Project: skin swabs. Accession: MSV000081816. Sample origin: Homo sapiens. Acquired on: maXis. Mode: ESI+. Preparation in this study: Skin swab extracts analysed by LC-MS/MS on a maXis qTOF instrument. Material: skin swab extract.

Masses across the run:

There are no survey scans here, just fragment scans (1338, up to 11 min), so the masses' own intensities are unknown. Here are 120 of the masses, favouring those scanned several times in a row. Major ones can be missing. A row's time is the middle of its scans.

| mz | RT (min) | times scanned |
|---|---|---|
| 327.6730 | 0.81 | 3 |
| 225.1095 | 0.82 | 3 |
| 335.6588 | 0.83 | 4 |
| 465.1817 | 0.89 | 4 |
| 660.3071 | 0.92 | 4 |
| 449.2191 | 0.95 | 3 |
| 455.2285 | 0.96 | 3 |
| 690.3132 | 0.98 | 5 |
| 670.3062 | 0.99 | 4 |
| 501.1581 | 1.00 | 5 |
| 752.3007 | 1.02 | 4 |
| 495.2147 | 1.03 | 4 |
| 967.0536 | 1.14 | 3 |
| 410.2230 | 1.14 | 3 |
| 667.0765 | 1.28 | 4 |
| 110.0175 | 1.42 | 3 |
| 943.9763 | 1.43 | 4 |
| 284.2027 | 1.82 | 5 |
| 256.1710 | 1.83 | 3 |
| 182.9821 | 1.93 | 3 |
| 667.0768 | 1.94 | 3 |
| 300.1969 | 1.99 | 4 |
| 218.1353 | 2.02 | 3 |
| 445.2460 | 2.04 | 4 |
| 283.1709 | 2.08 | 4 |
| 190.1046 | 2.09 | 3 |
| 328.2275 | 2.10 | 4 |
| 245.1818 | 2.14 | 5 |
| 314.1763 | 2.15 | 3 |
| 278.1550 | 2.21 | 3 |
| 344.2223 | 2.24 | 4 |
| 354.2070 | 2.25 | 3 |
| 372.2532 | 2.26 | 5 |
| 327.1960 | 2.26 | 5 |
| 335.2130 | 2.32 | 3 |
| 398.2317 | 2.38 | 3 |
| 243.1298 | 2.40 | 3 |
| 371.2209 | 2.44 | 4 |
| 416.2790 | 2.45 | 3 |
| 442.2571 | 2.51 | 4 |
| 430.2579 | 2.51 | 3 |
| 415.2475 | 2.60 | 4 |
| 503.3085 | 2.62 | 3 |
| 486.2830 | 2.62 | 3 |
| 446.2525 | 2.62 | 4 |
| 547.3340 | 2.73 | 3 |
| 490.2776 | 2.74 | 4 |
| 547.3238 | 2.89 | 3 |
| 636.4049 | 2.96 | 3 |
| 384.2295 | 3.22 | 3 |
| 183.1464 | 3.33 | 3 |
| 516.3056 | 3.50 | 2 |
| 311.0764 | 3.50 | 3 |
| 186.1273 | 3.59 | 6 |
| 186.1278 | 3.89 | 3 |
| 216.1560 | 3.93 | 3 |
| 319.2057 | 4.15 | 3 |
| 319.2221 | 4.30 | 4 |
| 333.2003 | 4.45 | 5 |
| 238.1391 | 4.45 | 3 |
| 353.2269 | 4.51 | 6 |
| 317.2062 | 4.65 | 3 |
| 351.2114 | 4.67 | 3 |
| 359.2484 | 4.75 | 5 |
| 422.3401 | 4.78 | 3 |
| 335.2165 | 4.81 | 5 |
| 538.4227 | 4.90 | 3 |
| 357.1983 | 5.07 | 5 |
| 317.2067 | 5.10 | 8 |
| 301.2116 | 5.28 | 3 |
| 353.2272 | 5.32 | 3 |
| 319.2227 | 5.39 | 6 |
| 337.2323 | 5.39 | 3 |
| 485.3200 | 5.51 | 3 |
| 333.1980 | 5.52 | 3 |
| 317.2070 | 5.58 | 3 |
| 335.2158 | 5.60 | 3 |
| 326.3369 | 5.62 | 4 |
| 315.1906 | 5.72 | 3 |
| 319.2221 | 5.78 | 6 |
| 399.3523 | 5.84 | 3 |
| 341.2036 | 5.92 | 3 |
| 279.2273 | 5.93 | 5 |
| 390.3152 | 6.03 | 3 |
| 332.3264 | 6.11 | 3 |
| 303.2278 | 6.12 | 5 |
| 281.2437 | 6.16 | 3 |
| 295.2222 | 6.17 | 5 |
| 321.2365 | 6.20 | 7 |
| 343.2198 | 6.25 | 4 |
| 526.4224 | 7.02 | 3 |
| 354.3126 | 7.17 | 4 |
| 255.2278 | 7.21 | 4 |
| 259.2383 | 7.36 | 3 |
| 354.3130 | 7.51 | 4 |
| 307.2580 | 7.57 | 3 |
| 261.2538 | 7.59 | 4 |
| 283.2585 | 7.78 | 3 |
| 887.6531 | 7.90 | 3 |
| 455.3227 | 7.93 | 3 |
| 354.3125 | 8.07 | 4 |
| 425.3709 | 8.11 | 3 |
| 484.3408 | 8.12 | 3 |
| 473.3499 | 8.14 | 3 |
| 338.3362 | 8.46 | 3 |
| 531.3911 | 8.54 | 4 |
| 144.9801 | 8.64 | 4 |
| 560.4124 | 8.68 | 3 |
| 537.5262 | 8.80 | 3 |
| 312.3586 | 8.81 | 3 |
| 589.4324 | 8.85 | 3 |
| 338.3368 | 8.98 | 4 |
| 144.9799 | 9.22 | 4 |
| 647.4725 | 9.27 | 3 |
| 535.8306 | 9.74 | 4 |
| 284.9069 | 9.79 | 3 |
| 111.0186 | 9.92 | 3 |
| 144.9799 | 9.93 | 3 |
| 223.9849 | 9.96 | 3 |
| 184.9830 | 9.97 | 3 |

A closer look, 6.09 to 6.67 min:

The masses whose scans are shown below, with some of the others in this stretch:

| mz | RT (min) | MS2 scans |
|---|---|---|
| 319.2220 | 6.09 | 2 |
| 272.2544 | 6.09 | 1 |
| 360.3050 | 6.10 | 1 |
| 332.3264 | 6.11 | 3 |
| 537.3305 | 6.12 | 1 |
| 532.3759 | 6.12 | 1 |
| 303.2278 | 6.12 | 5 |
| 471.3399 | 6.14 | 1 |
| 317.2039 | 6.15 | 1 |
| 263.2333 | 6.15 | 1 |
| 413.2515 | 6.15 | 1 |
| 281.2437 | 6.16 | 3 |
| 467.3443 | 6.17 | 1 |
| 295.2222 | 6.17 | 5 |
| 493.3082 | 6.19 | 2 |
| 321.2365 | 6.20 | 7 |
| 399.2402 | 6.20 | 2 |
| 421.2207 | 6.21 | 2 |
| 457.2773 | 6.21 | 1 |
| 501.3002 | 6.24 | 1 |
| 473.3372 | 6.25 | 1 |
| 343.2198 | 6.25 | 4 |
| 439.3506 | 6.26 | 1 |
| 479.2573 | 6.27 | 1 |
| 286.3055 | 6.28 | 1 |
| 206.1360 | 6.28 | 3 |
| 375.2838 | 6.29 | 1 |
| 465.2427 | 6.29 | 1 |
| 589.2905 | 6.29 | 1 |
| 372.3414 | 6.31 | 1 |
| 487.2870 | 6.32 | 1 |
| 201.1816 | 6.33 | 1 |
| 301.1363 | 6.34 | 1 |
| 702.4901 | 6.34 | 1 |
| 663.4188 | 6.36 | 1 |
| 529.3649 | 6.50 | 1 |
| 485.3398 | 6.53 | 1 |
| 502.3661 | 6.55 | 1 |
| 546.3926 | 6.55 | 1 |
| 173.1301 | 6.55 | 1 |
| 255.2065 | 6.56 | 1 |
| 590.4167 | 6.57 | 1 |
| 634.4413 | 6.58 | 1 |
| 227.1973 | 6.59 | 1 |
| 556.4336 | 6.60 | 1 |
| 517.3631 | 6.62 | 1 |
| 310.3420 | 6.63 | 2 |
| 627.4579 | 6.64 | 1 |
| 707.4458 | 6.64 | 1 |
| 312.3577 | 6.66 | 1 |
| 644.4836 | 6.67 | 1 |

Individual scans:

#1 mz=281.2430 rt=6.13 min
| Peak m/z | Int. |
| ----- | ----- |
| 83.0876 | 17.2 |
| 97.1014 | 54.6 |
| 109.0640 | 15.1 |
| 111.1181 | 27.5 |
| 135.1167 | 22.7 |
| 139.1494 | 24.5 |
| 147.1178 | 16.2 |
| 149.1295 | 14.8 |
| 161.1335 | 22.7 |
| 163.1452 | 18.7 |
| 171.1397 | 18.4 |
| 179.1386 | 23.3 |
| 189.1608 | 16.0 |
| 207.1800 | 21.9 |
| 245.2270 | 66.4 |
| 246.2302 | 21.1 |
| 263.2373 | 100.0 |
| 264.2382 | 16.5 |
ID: The ion is C18H33O2+.
Peaks:
  97.1014 C7H13+
  109.0640 C7H9O+
  111.1181 C8H15+
  135.1167 C10H15+
  139.1494 C10H19+
  147.1178 C11H15+
  171.1397 C10H19O2+
  245.2270 C18H29+ (loss of 2 H2O)
  263.2373 C18H31O+ (loss of H2O)

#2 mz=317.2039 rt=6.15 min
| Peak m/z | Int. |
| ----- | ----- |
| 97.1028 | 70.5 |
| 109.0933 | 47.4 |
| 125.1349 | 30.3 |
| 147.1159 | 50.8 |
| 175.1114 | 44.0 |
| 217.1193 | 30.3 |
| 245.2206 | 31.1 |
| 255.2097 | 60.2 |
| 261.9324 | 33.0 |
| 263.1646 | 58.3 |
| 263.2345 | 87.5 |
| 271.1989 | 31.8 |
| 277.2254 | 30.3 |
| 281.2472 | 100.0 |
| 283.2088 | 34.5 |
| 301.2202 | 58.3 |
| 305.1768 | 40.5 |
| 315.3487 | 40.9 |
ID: Precursor loses CH2O2 to 271.1989. By mass alone: 97.1028 C7H13+. Formula: undetermined. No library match.

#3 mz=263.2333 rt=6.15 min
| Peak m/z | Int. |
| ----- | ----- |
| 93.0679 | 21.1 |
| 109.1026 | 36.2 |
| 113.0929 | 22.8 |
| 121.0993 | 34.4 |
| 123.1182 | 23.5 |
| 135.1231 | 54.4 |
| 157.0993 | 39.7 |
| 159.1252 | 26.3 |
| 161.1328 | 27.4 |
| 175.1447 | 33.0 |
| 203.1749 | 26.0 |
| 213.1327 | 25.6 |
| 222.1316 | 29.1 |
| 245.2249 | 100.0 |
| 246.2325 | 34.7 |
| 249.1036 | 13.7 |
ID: The ion is C18H31O+. A better scan would help confirm this.
Peaks:
  93.0679 C7H9+
  109.1026 C8H13+
  121.0993 C9H13+
  123.1182 C9H15+
  161.1328 C12H17+
  245.2249 C18H29+ (loss of H2O)

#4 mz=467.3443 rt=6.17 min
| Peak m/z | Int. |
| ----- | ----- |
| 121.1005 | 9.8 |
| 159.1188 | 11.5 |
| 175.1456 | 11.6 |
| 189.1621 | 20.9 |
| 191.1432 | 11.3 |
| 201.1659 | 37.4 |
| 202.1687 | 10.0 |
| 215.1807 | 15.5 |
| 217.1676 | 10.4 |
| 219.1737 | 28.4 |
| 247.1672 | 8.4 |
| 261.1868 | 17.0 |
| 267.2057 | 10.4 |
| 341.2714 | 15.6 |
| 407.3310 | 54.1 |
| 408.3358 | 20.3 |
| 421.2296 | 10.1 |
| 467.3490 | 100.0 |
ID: Formula: undetermined. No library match.

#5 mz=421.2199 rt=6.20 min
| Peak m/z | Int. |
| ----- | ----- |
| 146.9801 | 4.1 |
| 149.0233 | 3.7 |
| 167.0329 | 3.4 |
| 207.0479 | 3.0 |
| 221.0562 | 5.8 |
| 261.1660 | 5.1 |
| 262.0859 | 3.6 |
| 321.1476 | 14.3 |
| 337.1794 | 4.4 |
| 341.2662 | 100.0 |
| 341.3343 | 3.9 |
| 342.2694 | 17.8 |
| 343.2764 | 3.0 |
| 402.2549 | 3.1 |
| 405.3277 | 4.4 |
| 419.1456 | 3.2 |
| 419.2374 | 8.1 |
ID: C18H38NaO7S+; most likely C18H38O7S as [M+Na]+. No structure assigned.
Ranked candidates for C18H38O7S [M+Na]+:
  2-[2-(2-dodecoxyethoxy)ethoxy]ethyl hydrogen sulfate, CCCCCCCCCCCCOCCOCCOCCOS(=O)(=O)O (52%)
  not listed (48%)
Peaks:
  341.2662 C18H38NaO4+ (loss of SO3)

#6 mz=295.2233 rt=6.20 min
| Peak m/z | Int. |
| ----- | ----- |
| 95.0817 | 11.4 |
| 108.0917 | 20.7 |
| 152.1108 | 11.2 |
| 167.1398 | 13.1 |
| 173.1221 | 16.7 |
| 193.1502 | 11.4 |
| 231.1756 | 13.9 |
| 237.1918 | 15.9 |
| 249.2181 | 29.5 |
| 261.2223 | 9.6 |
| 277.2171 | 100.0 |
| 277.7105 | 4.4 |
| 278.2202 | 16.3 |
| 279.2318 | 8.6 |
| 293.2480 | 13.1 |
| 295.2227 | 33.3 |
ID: The ion is C18H31O3+. A better scan would help confirm this.
Peaks:
  231.1756 C16H23O+
  249.2181 C17H29O+ (loss of CH2O2)
  277.2171 C18H29O2+ (loss of H2O)

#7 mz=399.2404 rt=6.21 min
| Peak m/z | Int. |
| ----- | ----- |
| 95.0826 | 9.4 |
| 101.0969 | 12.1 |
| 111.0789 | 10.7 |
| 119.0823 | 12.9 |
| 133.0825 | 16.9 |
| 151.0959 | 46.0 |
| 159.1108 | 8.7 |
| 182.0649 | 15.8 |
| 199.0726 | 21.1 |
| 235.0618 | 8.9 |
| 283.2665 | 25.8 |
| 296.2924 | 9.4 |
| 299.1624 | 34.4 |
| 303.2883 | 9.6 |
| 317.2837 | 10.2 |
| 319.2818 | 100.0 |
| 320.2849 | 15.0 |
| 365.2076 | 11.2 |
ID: Appears at about the same time as scan 5, and the two masses fit one molecule, C18H38O7S, as [M+Na]+ there and [M+H]+ here. So this ion is probably C18H39O7S+.
Ranked candidates for C18H38O7S [M+H]+:
  2-[2-(2-dodecoxyethoxy)ethoxy]ethyl hydrogen sulfate, CCCCCCCCCCCCOCCOCCOCCOS(=O)(=O)O (39%)
  8,10,18-trihydroxyoctadecan-9-yl hydrogen sulfate, CCCCCCCC(O)C(OS(=O)(=O)O)C(O)CCCCCCCCO (3%)
  not listed (58%)
Peaks:
  101.0969 C6H13O+
  111.0789 C7H11O+
  151.0959 C6H15O4+
  303.2883 C18H39O3+ (loss of O4S)
  319.2818 C18H39O4+ (loss of SO3)

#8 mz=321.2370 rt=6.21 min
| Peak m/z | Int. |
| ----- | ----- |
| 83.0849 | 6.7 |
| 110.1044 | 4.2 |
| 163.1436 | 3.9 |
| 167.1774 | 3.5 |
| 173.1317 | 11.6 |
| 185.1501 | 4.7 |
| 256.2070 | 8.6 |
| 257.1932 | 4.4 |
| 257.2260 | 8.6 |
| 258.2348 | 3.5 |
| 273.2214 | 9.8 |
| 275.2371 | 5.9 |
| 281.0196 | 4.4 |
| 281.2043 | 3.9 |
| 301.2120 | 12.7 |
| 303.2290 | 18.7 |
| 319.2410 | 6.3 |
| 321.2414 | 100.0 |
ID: Ion formula probably C20H31O3+. The selected precursor is its M+2 isotope peak.

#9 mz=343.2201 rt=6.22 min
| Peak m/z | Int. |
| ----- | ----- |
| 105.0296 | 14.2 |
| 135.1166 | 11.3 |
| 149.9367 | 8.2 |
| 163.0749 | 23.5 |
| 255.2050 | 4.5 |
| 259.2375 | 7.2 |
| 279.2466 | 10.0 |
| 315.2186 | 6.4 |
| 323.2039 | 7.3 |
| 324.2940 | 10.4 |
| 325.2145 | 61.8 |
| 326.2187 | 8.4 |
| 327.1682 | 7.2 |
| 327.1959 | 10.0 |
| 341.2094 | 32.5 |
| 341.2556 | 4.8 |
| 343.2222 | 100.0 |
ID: Ion formula probably C20H32NaO3+. A better scan would help confirm this.
Peaks:
  105.0296 C5H6NaO+
  135.1166 C10H15+
  163.0749 C10H11O2+
  325.2145 C20H30NaO2+ (loss of H2O)
  327.1959 C19H28NaO3+ (loss of CH4)
  343.2222 C20H32NaO3+ precursor

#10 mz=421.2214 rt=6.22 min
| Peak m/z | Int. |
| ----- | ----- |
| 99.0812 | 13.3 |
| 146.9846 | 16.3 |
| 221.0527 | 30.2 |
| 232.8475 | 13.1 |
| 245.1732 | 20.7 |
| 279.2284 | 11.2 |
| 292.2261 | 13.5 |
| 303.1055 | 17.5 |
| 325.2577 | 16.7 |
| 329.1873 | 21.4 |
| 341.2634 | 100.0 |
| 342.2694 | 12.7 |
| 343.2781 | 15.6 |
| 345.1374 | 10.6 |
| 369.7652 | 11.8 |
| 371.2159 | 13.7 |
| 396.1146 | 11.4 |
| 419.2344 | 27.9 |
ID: Ion formula probably C18H38NaO7S+. A better scan would help confirm this.

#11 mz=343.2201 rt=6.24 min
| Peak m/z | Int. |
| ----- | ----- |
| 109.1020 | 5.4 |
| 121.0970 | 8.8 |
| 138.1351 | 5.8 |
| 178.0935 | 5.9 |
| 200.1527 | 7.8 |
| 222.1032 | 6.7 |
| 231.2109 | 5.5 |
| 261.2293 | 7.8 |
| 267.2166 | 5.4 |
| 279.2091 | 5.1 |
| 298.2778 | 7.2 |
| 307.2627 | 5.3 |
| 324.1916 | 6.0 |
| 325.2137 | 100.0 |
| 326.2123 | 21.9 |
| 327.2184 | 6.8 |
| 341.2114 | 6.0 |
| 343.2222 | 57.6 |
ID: C20H32NaO3+; most likely C20H32O3 as [M+Na]+. No structure assigned. A better scan would help confirm this.
Peaks:
  109.1020 C8H13+
  231.2109 C17H27+
  325.2137 C20H30NaO2+ (loss of H2O)
  343.2222 C20H32NaO3+ precursor

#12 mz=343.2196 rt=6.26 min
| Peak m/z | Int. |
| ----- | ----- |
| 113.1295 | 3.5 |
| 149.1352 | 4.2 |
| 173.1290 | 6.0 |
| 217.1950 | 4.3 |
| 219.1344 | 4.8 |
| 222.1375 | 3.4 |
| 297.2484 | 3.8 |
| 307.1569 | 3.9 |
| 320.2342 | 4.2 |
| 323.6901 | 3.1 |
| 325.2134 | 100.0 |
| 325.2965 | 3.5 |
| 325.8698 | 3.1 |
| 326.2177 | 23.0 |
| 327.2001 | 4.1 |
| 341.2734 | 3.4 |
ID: C20H32NaO3+; most likely C20H32O3 as [M+Na]+. No structure assigned. A better scan would help confirm this.
Peaks:
  219.1344 C12H20NaO2+
  325.2134 C20H30NaO2+ (loss of H2O)

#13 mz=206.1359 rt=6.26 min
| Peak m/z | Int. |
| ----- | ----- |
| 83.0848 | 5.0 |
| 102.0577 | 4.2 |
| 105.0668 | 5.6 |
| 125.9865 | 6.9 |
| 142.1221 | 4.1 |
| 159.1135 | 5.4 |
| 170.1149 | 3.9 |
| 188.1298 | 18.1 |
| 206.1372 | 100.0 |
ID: C9H20NO4+; most likely C9H19NO4 as [M+H]+. No structure assigned. A better scan would help confirm this.
Peaks:
  83.0848 C6H11+
  142.1221 C8H16NO+ (loss of CH2O2 + H2O)
  188.1298 C9H18NO3+ (loss of H2O)
  206.1372 C9H20NO4+ precursor

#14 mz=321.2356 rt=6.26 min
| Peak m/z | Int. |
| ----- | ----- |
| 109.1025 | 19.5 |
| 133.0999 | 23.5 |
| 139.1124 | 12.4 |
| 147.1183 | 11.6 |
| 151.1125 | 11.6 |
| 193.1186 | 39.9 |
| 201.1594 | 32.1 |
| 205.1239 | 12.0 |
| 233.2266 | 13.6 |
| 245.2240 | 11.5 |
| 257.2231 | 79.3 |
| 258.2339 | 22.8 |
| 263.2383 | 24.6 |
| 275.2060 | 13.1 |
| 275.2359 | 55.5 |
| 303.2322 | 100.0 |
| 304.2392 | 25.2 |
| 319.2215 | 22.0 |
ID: Appears at about the same time as scan 11, and the two masses fit one molecule, C20H32O3, as [M+Na]+ there and [M+H]+ here. Without that clue: By mass alone: 109.1025 C8H13+. Formula: undetermined. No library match.

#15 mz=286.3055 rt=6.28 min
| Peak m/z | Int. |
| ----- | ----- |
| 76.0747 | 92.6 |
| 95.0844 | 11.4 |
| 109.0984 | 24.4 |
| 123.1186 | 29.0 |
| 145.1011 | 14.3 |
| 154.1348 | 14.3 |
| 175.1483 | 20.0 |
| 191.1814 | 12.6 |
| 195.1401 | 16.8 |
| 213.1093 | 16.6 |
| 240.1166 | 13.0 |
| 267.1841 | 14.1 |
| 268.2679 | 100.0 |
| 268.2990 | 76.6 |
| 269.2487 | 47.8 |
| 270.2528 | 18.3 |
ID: By mass alone: 76.0747 C3H10NO+. Formula: undetermined. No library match.

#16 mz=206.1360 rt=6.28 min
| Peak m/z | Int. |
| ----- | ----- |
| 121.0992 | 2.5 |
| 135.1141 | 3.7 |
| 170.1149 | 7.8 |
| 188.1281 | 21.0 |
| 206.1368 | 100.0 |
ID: Tentatively Dexpanthenol, CC(C)(CO)C(O)C(=O)NCCCO (C9H19NO4, [M+H]+). A better scan would help confirm this.
Ranked candidates for C9H19NO4 [M+H]+:
  Dexpanthenol, CC(C)(CO)C(O)C(=O)NCCCO (55%)
  CC(O)CNC(=O)C(O)C(C)(C)CO (in silico) (5%)
  not listed (40%)
Peaks:
  188.1281 C9H18NO3+ (loss of H2O)
  206.1368 C9H20NO4+ precursor

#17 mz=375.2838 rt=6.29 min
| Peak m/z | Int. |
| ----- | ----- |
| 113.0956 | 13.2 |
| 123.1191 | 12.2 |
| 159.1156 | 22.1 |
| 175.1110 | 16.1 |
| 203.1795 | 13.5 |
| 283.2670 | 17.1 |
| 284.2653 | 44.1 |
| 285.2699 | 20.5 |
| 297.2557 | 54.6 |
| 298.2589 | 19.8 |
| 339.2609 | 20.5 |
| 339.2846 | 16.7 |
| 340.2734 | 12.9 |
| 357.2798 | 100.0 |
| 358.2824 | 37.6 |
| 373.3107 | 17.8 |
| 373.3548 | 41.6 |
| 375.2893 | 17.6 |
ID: Precursor loses 2 H2O to 339.2609. Formula: undetermined. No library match.

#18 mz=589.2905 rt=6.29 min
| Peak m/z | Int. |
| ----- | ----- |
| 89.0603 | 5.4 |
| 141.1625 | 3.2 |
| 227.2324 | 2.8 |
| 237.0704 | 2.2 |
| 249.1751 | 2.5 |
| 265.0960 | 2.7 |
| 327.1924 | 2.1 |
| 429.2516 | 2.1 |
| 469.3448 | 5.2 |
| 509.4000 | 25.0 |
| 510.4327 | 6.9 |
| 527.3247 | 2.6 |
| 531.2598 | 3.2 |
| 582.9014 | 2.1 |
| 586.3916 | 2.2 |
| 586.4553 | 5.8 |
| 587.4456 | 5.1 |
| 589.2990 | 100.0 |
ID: By mass alone: 141.1625 C10H21+, 89.0603 C4H9O2+. Often a marker: 89.0603 (polyethylene glycol unit); isomers are possible. Formula: undetermined. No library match.

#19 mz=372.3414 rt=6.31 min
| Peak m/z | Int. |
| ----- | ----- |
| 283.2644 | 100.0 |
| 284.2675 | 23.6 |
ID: Ion formula probably C22H46NO3+.
Peaks:
  283.2644 C18H35O2+ (loss of C4H11NO)

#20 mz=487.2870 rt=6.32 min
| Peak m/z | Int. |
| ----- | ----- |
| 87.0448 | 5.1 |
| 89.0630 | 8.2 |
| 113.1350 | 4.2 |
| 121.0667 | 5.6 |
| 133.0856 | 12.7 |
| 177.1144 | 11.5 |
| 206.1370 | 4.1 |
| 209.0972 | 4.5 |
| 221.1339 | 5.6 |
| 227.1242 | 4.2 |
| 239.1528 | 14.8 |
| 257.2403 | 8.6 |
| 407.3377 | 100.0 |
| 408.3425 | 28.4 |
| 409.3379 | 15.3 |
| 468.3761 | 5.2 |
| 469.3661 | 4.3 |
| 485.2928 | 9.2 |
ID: Ion formula probably C22H47O9S+. A better scan would help confirm this.
Ranked candidates for C22H46O9S [M+H]+:
  C12-alkyl-5-ethoxy-sulfate, CCCCCCCCCCCCOCCOCCOCCOCCOCCOS(=O)(=O)O (40%)
  not listed (60%)
Peaks:
  87.0448 C4H7O2+
  121.0667 C5H13OS+
  133.0856 C6H13O3+
  407.3377 C22H47O6+ (loss of SO3)

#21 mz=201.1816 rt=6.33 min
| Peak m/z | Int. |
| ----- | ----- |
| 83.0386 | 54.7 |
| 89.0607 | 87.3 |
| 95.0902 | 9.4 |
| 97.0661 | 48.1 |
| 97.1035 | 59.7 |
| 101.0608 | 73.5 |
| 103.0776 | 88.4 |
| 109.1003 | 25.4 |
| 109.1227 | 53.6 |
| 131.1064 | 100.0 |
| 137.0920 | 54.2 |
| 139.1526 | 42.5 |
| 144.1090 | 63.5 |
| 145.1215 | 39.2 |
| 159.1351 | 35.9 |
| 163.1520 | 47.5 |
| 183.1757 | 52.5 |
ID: Precursor loses C3H6 to 159.1351. Formula: undetermined. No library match.

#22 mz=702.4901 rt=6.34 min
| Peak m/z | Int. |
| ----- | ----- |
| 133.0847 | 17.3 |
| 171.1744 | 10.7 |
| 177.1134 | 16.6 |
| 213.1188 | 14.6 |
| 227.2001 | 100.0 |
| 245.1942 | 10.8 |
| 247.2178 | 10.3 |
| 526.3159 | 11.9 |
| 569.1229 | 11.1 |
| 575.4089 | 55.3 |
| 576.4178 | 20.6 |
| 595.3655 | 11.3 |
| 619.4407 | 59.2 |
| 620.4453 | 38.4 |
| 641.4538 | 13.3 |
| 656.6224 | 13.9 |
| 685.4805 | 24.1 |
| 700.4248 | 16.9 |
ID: Tentatively CCCCCCCCCCCC(=O)OCCOCCOCCOCCOCCOCCOCCOCCOCCOCCOCCO or a related isomer (C34H68O13, [M+NH4]+). A better scan would help confirm this.
Peaks:
  133.0847 C6H13O3+
  171.1744 C11H23O+
  177.1134 C8H17O4+
  227.2001 C14H27O2+
  575.4089 C31H59O9+
  619.4407 C33H63O10+
  641.4538 C32H65O12+ (loss of C2H7NO)
  685.4805 C34H69O13+ (loss of NH3)

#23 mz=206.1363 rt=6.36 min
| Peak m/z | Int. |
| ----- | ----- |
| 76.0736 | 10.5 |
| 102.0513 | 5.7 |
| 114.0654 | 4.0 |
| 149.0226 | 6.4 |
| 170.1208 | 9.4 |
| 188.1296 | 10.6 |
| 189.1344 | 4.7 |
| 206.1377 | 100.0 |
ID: The ion is C9H20NO4+. A better scan would help confirm this.

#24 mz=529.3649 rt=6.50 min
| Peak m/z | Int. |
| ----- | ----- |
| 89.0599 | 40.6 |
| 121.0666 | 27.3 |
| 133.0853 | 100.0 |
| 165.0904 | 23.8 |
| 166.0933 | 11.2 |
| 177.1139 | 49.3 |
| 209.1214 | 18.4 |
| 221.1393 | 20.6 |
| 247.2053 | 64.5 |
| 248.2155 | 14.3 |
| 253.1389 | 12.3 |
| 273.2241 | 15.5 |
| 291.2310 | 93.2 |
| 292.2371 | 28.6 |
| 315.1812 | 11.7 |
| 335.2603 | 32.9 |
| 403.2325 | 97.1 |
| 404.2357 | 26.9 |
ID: By mass alone: 89.0599 C4H9O2+. Often a marker: 89.0599 (polyethylene glycol unit); isomers are possible. Formula: undetermined. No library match.

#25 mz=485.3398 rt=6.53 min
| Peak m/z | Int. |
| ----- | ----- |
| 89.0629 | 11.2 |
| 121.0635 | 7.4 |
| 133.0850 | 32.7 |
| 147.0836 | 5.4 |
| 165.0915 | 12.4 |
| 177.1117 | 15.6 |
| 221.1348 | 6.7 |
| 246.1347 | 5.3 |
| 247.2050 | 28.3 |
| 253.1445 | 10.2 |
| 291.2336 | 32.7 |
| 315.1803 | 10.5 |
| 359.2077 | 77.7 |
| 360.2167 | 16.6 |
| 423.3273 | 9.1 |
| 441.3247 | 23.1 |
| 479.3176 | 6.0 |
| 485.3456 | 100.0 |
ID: C27H49O7+; most likely C27H48O7 as [M+H]+. No structure assigned.
Ranked candidates for C27H48O7 [M+H]+:
  CCCCCCC(C)(C)c1ccc(OCCOCCOCCOCCOCCOCCO)cc1 (51%)
  CCCCCCCCCc1ccc(OCCOCCOCCOCCOCCOCCO)cc1 (4%)
  not listed (45%)
Peaks:
  121.0635 C8H9O+
  165.0915 C10H13O2+
  221.1348 C17H17+
  247.2050 C17H27O+
  253.1445 C14H21O4+
  291.2336 C19H31O2+
  315.1803 C16H27O6+
  359.2077 C18H31O7+
  441.3247 C25H45O6+ (loss of C2H4O)
  485.3456 C27H49O7+ precursor

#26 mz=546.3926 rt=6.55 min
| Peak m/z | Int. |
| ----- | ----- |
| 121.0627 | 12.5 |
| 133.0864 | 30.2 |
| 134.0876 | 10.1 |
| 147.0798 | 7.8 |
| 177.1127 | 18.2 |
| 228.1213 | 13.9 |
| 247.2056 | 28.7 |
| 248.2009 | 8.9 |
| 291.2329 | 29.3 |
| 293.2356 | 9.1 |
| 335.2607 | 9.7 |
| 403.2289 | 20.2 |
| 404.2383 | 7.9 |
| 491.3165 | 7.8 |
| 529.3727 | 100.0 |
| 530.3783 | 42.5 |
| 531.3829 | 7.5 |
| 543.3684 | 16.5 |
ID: C29H56NO8+; most likely C29H52O8 as [M+NH4]+. No structure assigned. A better scan would help confirm this.
Ranked candidates for C29H52O8 [M+NH4]+:
  CCCCCCC(C)(C)c1ccc(OCCOCCOCCOCCOCCOCCOCCO)cc1 (37%)
  CCCCCCCCCc1ccc(OCCOCCOCCOCCOCCOCCOCCO)cc1 (8%)
  CCCCCC(C)(CC)c1ccc(OCCOCCOCCOCCOCCOCCOCCO)cc1 (3%)
  not listed (52%)
Peaks:
  147.0798 C10H11O+
  228.1213 C11H18NO4+
  247.2056 C17H27O+
  248.2009 C16H26NO+
  291.2329 C19H31O2+
  403.2289 C20H35O8+
  529.3727 C29H53O8+ (loss of NH3)

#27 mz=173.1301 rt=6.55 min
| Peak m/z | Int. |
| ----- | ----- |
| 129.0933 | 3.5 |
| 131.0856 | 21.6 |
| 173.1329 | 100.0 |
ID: Ion formula probably C13H17+. A better scan would help confirm this.
Peaks:
  131.0856 C10H11+ (loss of C3H6)
  173.1329 C13H17+ precursor

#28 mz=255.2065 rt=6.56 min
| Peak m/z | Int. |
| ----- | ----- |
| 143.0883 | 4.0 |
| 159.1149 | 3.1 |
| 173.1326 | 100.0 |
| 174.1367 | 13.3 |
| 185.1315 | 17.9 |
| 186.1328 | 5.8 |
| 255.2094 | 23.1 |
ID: Candidate ion formulas, none certain: C14H27N2O2+, score 0.27. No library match.

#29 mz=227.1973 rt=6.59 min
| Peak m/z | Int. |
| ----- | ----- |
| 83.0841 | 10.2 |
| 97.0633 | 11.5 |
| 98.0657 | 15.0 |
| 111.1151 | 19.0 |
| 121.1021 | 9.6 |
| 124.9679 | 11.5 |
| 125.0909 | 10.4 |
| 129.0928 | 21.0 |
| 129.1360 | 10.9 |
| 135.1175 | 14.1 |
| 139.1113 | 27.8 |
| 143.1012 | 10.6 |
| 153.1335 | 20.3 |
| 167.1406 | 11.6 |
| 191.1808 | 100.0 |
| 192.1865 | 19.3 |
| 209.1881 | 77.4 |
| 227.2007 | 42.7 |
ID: C14H27O2+; most likely C14H26O2 as [M+H]+. No structure assigned.
Ranked candidates for C14H26O2 [M+H]+:
  delta-Tetradecalactone, CCCCCCCCCC1CCCC(=O)O1 (19%)
  not listed (81%)
Peaks:
  83.0841 C6H11+
  97.0633 C6H9O+
  111.1151 C8H15+
  121.1021 C9H13+
  139.1113 C9H15O+ (loss of C5H12O)
  191.1808 C14H23+ (loss of 2 H2O)
  209.1881 C14H25O+ (loss of H2O)
  227.2007 C14H27O2+ precursor

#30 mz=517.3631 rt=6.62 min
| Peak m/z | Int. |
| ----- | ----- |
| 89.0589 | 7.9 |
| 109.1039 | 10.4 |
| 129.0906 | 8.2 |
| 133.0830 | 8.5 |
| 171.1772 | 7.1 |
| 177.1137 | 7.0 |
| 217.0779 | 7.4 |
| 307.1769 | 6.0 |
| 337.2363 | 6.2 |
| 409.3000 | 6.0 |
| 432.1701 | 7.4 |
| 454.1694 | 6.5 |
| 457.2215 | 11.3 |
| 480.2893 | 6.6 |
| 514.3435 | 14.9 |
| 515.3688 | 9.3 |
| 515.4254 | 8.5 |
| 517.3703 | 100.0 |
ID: Ion formula probably C33H50NaO3+. Another ion of the same compound would help confirm this.

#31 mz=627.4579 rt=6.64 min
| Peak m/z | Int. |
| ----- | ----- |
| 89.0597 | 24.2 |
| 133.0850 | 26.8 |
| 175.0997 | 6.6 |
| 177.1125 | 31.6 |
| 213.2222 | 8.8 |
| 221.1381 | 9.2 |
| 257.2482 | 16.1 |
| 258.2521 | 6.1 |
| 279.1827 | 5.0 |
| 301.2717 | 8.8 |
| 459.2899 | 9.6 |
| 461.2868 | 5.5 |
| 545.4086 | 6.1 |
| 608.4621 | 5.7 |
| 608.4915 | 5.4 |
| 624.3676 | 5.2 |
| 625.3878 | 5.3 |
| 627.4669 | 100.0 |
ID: By mass alone: 89.0597 C4H9O2+. Often a marker: 89.0597 (polyethylene glycol unit); isomers are possible. Formula: undetermined. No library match.

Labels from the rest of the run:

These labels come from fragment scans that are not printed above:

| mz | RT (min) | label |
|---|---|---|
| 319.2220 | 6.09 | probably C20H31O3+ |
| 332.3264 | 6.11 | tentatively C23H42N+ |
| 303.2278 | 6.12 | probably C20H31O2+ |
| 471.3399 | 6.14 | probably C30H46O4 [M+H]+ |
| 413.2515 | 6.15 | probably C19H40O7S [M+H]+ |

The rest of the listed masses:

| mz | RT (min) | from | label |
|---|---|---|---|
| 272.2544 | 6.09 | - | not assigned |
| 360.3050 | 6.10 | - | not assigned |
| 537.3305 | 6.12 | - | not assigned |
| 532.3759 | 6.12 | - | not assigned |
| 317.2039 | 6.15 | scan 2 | not assigned |
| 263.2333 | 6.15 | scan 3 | probably C18H31O+ |
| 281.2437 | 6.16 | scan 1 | C18H33O2+ |
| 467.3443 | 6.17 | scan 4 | not assigned |
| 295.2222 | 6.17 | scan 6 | probably C18H31O3+ |
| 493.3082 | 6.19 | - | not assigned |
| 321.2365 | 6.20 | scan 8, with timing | probably [M+H]+ of the molecule that gives 343.2198 (C20H32O3) |
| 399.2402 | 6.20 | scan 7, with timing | probably [M+H]+ of the molecule that gives 421.2207 (C18H38O7S) |
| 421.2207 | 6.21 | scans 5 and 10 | probably C18H38O7S [M+Na]+ |
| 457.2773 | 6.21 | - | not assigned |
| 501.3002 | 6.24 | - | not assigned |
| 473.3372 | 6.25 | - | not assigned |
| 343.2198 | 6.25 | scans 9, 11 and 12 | probably C20H32O3 [M+Na]+ |
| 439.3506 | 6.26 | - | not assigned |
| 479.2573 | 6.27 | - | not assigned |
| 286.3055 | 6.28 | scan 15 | not assigned |
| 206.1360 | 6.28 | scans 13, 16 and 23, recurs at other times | tentatively Dexpanthenol, C9H19NO4 [M+H]+ (perhaps background, or a peak's tail) |
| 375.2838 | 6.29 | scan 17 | not assigned |
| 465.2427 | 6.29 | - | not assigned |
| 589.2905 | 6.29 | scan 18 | not assigned |
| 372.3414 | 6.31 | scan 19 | tentatively C22H46NO3+ |
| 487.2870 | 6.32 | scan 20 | tentatively C22H47O9S+ |
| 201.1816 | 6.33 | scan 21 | not assigned |
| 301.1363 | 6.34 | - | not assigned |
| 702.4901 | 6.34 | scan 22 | tentatively CCCCCCCCCCCC(=O)OCCOCCOCCOCCOCCOCCOCCOCCOCCOCCOCCO or an isomer, C34H68O13 [M+NH4]+, usually a lab contaminant |
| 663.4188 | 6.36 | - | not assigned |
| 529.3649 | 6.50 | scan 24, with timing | probably [M+H]+ of the molecule that gives 546.3926 (C29H52O8) |
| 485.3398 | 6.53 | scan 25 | probably C27H48O7 [M+H]+ |
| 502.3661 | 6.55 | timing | probably [M+NH4]+ of the molecule that gives 485.3398 (C27H48O7) |
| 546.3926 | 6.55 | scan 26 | probably C29H52O8 [M+NH4]+ |
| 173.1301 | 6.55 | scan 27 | tentatively C13H17+ |
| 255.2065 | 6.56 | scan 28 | not assigned |
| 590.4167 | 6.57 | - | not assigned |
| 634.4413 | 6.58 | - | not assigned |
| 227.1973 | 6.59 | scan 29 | probably C14H26O2 [M+H]+ |
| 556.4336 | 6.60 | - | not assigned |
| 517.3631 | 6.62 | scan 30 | tentatively C33H50NaO3+ |
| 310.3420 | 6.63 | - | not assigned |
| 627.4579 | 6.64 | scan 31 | not assigned |
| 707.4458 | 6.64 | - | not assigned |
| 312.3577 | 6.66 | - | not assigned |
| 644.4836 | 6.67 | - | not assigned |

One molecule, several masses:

- At 6.21 min, 2 masses probably come from one molecule, C18H38O7S: 421.2207 [M+Na]+ and 399.2402 [M+H]+.
- At 6.25 min, 2 masses probably come from one molecule, C20H32O3: 343.2198 [M+Na]+ and 321.2365 [M+H]+.
- At 6.53 min, 2 masses probably come from one molecule, C27H48O7: 485.3398 [M+H]+ and 502.3661 [M+NH4]+.
- At 6.55 min, 2 masses probably come from one molecule, C29H52O8: 546.3926 [M+NH4]+ and 529.3649 [M+H]+.